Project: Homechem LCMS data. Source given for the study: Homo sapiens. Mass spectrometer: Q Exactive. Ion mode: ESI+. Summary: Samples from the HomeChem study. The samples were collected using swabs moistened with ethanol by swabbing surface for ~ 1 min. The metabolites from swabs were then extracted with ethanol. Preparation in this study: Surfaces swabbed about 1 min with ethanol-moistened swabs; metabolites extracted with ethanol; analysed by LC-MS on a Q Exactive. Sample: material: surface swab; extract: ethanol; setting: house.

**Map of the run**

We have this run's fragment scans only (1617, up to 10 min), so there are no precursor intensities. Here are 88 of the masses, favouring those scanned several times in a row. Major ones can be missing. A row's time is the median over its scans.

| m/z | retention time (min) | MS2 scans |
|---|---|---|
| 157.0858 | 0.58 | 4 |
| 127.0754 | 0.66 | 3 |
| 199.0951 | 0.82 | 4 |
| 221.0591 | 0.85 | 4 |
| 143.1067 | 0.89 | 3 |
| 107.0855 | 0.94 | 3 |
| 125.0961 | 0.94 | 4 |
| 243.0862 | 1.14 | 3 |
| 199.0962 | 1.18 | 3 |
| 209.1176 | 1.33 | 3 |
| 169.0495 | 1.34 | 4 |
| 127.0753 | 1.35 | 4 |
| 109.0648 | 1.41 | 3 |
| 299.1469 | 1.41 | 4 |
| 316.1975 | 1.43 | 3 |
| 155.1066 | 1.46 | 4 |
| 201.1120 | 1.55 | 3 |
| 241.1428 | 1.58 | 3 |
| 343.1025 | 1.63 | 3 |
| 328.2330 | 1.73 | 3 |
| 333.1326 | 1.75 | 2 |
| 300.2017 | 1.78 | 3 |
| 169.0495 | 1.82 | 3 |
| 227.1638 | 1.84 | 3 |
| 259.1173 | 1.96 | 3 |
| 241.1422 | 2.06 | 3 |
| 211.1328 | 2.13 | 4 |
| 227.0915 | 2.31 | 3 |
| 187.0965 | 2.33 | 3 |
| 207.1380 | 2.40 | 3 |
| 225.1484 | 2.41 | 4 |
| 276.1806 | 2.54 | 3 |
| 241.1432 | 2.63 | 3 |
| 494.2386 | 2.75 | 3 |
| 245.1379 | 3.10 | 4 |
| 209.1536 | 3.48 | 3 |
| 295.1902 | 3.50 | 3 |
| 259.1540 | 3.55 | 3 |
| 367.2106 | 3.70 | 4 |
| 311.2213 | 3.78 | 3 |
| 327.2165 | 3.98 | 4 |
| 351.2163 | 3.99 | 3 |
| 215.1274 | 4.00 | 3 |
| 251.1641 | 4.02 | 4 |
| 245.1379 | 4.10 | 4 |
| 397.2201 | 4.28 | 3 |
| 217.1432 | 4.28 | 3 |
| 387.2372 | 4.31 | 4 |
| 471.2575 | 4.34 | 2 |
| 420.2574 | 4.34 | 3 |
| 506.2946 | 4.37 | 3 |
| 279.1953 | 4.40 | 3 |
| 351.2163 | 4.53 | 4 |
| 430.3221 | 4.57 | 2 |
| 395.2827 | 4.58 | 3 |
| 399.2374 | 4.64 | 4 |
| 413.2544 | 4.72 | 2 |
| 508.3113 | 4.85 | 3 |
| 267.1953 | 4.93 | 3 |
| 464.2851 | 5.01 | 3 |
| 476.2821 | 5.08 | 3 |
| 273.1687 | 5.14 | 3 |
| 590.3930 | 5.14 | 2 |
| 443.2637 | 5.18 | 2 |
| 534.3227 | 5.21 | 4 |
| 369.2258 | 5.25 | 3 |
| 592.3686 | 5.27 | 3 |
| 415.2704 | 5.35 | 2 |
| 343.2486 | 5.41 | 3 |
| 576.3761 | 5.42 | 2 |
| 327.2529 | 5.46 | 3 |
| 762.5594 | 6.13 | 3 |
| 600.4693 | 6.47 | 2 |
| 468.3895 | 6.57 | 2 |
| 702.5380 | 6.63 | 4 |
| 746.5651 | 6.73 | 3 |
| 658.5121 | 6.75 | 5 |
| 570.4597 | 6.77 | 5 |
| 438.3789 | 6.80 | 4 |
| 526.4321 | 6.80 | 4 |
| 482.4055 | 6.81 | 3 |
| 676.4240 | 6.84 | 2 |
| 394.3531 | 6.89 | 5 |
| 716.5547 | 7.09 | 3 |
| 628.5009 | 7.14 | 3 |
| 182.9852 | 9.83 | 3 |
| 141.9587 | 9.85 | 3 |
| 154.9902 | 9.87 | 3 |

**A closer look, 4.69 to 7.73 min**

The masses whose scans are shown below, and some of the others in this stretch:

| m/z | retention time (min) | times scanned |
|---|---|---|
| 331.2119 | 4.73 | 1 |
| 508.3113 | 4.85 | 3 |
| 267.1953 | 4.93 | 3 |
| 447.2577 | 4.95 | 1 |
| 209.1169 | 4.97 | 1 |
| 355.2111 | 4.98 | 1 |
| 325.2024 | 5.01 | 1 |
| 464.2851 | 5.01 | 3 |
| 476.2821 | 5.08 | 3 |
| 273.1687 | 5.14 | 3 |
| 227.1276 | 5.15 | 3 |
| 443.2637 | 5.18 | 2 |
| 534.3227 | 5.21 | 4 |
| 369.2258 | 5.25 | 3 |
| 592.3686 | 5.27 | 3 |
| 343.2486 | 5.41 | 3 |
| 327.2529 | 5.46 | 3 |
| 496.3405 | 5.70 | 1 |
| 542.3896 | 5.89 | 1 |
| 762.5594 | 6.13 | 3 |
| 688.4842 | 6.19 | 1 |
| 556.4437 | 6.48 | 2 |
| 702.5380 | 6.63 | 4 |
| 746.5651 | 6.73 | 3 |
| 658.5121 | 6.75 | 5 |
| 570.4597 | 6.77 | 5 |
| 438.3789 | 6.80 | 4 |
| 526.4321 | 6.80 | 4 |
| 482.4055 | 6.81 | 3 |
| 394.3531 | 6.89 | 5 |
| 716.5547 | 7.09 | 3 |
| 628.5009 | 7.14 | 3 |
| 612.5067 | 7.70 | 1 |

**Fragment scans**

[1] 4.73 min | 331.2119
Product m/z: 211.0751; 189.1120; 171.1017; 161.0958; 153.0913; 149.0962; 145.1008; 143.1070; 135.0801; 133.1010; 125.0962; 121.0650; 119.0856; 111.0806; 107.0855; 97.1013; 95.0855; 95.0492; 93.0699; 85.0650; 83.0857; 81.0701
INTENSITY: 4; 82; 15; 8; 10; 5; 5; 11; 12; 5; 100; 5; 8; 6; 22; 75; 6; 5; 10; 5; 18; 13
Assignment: Likely formula C17H30O6 ([M+H]+, ion C17H31O6+). Estimated probability 0.87.
Peaks: 189.1120 C9H17O4+ loss of C8H14O2; 171.1017 C9H15O3+ loss of C8H16O3; 161.0958 C11H13O+; 153.0913 C9H13O2+ loss of C8H18O4; 149.0962 C10H13O+; 145.1008 C11H13+; 143.1070 C8H15O2+ loss of C9H16O4; 133.1010 C10H13+; 121.0650 C8H9O+; 119.0856 C9H11+; 111.0806 C7H11O+; 107.0855 C8H11+; 97.1013 C7H13+; 95.0855 C7H11+; 95.0492 C6H7O+; 93.0699 C7H9+; 85.0650 C5H9O+; 83.0857 C6H11+; 81.0701 C6H9+

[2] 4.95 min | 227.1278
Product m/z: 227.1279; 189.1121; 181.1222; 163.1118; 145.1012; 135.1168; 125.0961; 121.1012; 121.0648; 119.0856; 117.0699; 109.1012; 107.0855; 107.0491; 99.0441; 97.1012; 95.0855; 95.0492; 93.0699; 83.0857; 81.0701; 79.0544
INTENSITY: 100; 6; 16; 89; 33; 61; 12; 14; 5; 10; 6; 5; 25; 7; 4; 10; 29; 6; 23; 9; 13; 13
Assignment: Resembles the [M+H]+ spectrum of Dihydroactinidiolide (CC1(C)CCCC2(C)OC(=O)C=C12, m/z 181.1223); the precursor differs by +CH2O2. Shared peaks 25, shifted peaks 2. Likely C12H18O4, observed as [M+H]+. The link is tentative.
Peaks: 227.1279 precursor; 181.1222 C11H17O2+ loss of CH2O2; 163.1118 C11H15O+ loss of CH2O2 + H2O; 145.1012 C11H13+; 135.1168 C10H15+ loss of C2H4O4; 121.1012 C9H13+ loss of C3H6O4; 121.0648 C8H9O+ loss of C4H10O3; 119.0856 C9H11+ loss of C3H8O4; 117.0699 C9H9+; 109.1012 C8H13+ loss of C4H6O4; 107.0855 C8H11+ loss of C4H8O4; 107.0491 C7H7O+ loss of C5H12O3; 99.0441 C5H7O2+ loss of C7H12O2; 95.0855 C7H11+ loss of C5H8O4; 95.0492 C6H7O+ loss of C6H12O3; 93.0699 C7H9+ loss of C5H10O4; 81.0701 C6H9+ loss of C6H10O4; 79.0544 C6H7+ loss of C6H12O4

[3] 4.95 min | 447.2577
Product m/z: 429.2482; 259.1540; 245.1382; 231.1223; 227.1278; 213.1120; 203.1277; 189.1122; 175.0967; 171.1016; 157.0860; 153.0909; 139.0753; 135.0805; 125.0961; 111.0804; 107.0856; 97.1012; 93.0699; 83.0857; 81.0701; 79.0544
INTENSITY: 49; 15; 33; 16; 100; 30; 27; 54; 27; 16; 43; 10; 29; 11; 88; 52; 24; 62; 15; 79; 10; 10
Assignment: Likely formula C22H38O9 ([M+H]+, ion C22H39O9+). Estimated probability 0.99.
Peaks: 429.2482 C22H37O8+ loss of H2O; 259.1540 C13H23O5+ loss of C9H16O4; 245.1382 C12H21O5+; 231.1223 C11H19O5+; 227.1278 C12H19O4+; 213.1120 C11H17O4+; 203.1277 C10H19O4+; 189.1122 C9H17O4+; 175.0967 C8H15O4+; 171.1016 C9H15O3+; 157.0860 C8H13O3+; 153.0909 C9H13O2+; 139.0753 C8H11O2+; 111.0804 C7H11O+; 107.0856 C8H11+; 97.1012 C7H13+; 93.0699 C7H9+; 83.0857 C6H11+; 81.0701 C6H9+; 79.0544 C6H7+

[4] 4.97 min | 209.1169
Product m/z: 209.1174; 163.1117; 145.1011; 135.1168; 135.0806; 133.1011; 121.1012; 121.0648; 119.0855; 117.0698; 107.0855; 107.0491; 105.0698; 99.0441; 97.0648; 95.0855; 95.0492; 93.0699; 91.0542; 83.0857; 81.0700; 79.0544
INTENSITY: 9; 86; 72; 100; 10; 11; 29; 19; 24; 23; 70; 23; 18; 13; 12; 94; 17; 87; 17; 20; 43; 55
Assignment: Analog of Dihydroactinidiolide (CC1(C)CCCC2(C)OC(=O)C=C12); mass difference +27.9949, +CO. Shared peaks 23, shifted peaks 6. That gives C12H16O3 ([M+H]+). The scaffold is a hypothesis.
Peaks: 209.1174 precursor; 163.1117 C11H15O+ loss of CH2O2; 145.1011 C11H13+ loss of CH2O2 + H2O; 135.1168 C10H15+ loss of C2H2O3; 121.1012 C9H13+ loss of C3H4O3; 121.0648 C8H9O+ loss of C4H8O2; 119.0855 C9H11+ loss of C3H6O3; 117.0698 C9H9+ loss of C3H8O3; 107.0855 C8H11+ loss of C4H6O3; 107.0491 C7H7O+ loss of C5H10O2; 105.0698 C8H9+ loss of C4H8O3; 97.0648 C6H9O+ loss of C6H8O2; 95.0855 C7H11+ loss of C5H6O3; 95.0492 C6H7O+ loss of C6H10O2; 93.0699 C7H9+ loss of C5H8O3; 91.0542 C7H7+ loss of C5H10O3; 81.0700 C6H9+ loss of C6H8O3; 79.0544 C6H7+ loss of C6H10O3

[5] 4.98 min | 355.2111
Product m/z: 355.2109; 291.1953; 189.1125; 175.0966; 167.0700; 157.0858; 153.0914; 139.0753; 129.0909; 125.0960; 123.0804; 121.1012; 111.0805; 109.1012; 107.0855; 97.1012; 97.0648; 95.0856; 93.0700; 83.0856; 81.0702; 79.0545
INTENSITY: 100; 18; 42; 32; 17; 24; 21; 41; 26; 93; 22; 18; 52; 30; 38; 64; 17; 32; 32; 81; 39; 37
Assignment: Ion formula C19H31O6+; adduct and structure open. Possibly formed in the source. Estimated probability 0.91.
Peaks: 355.2109 precursor; 291.1953 C18H27O3+ loss of CH2O2 + H2O; 189.1125 C9H17O4+ loss of C10H14O2; 175.0966 C8H15O4+ loss of C11H16O2; 167.0700 C9H11O3+ loss of C10H20O3; 157.0858 C8H13O3+ loss of C11H18O3; 153.0914 C9H13O2+; 139.0753 C8H11O2+; 129.0909 C7H13O2+; 123.0804 C8H11O+; 121.1012 C9H13+; 111.0805 C7H11O+; 109.1012 C8H13+; 107.0855 C8H11+; 97.1012 C7H13+; 97.0648 C6H9O+; 95.0856 C7H11+; 93.0700 C7H9+; 83.0856 C6H11+; 81.0702 C6H9+; 79.0545 C6H7+

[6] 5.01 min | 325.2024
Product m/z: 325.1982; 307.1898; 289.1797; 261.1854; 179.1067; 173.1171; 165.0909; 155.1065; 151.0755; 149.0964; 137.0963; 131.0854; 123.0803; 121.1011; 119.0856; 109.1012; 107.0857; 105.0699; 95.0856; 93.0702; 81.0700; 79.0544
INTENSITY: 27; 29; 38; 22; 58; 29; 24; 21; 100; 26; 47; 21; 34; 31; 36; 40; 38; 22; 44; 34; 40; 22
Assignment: Ion formula C18H29O5+; adduct and structure open. Estimated probability 0.93.
Peaks: 325.1982 precursor; 307.1898 C18H27O4+ loss of H2O; 289.1797 C18H25O3+ loss of 2 H2O; 261.1854 C17H25O2+ loss of CH2O2 + H2O; 179.1067 C11H15O2+ loss of C7H14O3; 173.1171 C9H17O3+ loss of C9H12O2; 165.0909 C10H13O2+ loss of C8H16O3; 155.1065 C9H15O2+ loss of C9H14O3; 151.0755 C9H11O2+ loss of C9H18O3; 149.0964 C10H13O+ loss of C8H16O4; 137.0963 C9H13O+ loss of C9H16O4; 131.0854 C10H11+ loss of C8H18O5; 123.0803 C8H11O+; 121.1011 C9H13+; 119.0856 C9H11+; 109.1012 C8H13+; 107.0857 C8H11+; 105.0699 C8H9+; 95.0856 C7H11+; 93.0702 C7H9+; 81.0700 C6H9+; 79.0544 C6H7+

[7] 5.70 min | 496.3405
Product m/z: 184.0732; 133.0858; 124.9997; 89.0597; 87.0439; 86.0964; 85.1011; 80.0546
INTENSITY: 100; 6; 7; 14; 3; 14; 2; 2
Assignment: Ion formula C24H51NO7P+; adduct and structure open. Estimated probability 1.00. Class: Glycerophospholipids.
Peaks: 184.0732 C5H15NO4P+; 124.9997 C2H6O4P+; 86.0964 C5H12N+

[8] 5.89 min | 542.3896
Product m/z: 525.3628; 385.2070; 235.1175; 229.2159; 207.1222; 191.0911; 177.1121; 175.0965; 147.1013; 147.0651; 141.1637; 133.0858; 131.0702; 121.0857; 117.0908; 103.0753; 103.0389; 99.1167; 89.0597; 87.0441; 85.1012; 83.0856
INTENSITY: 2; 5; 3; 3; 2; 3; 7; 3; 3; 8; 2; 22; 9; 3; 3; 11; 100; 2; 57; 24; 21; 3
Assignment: Likely formula C26H52O10 ([M+NH4]+, ion C26H56NO10+). Estimated probability 0.95.
Peaks: 385.2070 C16H33O10+ loss of C10H23N; 177.1121 C8H17O4+; 147.0651 C6H11O4+; 133.0858 C6H13O3+; 131.0702 C6H11O3+; 103.0753 C5H11O2+; 103.0389 C4H7O3+; 89.0597 C4H9O2+; 87.0441 C4H7O2+; 85.1012 C6H13+

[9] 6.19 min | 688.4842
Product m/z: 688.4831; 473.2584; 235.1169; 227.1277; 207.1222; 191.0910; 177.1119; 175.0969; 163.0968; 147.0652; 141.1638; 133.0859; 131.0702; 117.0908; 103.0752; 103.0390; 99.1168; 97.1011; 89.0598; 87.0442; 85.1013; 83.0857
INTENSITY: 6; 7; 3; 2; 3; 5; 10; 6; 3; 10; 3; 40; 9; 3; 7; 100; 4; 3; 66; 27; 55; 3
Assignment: Likely formula C33H66O13 ([M+NH4]+, ion C33H70NO13+). Estimated probability 0.98.
Structure candidates for C33H66O13 [M+NH4]+, most likely first: CCCCCCCCCCOCCOCCOCCOCCOCCOCCOCCOCCOCCOCCOCC(=O)OC (0.08); CCCCCCCOCCOCCOCCOCCOCCOCCOCCOCCOCCOCCOCC(=O)OC(C)(C)C (0.05); none of these (0.87)
Peaks: 688.4831 precursor; 473.2584 C20H41O12+; 191.0910 C8H15O5+; 177.1119 C8H17O4+; 175.0969 C8H15O4+; 147.0652 C6H11O4+; 133.0859 C6H13O3+; 131.0702 C6H11O3+; 103.0752 C5H11O2+; 103.0390 C4H7O3+; 99.1168 C7H15+; 89.0598 C4H9O2+; 87.0442 C4H7O2+; 85.1013 C6H13+

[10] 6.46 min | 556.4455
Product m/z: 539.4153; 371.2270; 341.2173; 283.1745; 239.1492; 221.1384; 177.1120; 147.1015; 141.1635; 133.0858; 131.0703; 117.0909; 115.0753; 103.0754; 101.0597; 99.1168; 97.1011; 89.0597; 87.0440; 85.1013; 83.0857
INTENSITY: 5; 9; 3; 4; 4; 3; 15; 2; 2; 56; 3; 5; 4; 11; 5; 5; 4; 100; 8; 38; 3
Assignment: Best formula C32H59N3O3 as [M+Na]+; not identified further.
Peaks: 117.0909 C6H13O2+; 115.0753 C6H11O2+; 103.0754 C5H11O2+; 101.0597 C5H9O2+; 99.1168 C7H15+; 97.1011 C7H13+; 87.0440 C4H7O2+; 85.1013 C6H13+

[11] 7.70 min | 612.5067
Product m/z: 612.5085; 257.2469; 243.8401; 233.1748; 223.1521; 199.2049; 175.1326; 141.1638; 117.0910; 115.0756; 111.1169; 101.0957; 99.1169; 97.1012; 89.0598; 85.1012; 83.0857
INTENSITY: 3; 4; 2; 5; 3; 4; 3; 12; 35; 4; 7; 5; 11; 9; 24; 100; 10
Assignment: Likely formula C32H66O9 ([M+NH4]+, ion C32H70NO9+). Estimated probability 0.90. Class: Organooxygen compounds.
Structure candidates for C32H66O9 [M+NH4]+, most likely first: CCCCCCCCCCOCC(C)OCC(C)OCC(C)OCC(C)OCC(C)OCC(C)OCCOCCO (in silico) (0.20); none of these (0.80)
Peaks: 612.5085 precursor; 233.1748 C12H25O4+; 199.2049 C13H27O+; 141.1638 C10H21+; 117.0910 C6H13O2+; 111.1169 C8H15+; 101.0957 C6H13O+; 99.1169 C7H15+; 97.1012 C7H13+; 85.1012 C6H13+; 83.0857 C6H11+

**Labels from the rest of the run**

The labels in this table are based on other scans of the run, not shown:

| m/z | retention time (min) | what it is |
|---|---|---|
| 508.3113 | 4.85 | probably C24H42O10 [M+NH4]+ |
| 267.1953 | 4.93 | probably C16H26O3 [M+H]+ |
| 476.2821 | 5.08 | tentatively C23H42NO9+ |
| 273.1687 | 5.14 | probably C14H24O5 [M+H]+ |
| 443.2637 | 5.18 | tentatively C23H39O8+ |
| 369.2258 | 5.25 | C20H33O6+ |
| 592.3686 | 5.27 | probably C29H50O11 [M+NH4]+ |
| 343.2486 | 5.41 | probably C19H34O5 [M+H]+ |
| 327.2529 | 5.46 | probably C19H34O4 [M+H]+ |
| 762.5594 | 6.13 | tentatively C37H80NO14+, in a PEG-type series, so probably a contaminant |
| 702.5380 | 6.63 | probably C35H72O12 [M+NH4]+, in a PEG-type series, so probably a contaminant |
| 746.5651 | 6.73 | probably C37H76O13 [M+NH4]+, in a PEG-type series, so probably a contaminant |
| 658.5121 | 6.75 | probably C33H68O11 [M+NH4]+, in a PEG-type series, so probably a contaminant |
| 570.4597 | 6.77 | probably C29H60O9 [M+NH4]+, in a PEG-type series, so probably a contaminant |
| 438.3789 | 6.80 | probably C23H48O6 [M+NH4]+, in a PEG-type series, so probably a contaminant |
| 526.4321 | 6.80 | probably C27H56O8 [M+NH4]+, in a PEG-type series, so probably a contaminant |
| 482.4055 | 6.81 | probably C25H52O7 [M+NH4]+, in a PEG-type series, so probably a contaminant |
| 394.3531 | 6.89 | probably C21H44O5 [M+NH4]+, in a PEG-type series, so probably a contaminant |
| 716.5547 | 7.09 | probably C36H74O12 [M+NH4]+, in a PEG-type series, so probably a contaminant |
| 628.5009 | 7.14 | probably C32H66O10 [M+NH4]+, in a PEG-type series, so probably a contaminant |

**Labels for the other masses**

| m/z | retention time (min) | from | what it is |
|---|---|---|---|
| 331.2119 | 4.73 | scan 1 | probably C17H30O6 [M+H]+ |
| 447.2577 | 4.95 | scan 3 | probably C22H38O9 [M+H]+ |
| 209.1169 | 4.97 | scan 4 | probably C12H16O3 [M+H]+ |
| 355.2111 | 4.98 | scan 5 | probably C19H31O6+ |
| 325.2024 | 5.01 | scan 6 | C18H29O5+ |
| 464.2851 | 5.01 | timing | probably [M+NH4]+ of the molecule that gives 447.2577 (C22H38O9) |
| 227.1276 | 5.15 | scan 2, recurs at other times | probably C12H18O4 [M+H]+ (perhaps background, or a peak's tail) |
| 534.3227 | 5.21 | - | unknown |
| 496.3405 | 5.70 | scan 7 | C24H51NO7P+ |
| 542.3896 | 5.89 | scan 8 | probably C26H52O10 [M+NH4]+, in a PEG-type series, so probably a contaminant |
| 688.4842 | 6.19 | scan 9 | probably C33H66O13 [M+NH4]+ |
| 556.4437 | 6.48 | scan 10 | probably C32H59N3O3 [M+Na]+ |
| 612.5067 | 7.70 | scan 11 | probably C32H66O9 [M+NH4]+, in a PEG-type series, so probably a contaminant |

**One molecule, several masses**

- At 4.95 min, 2 masses probably come from one molecule, C22H38O9: 447.2577 [M+H]+ and 464.2851 [M+NH4]+.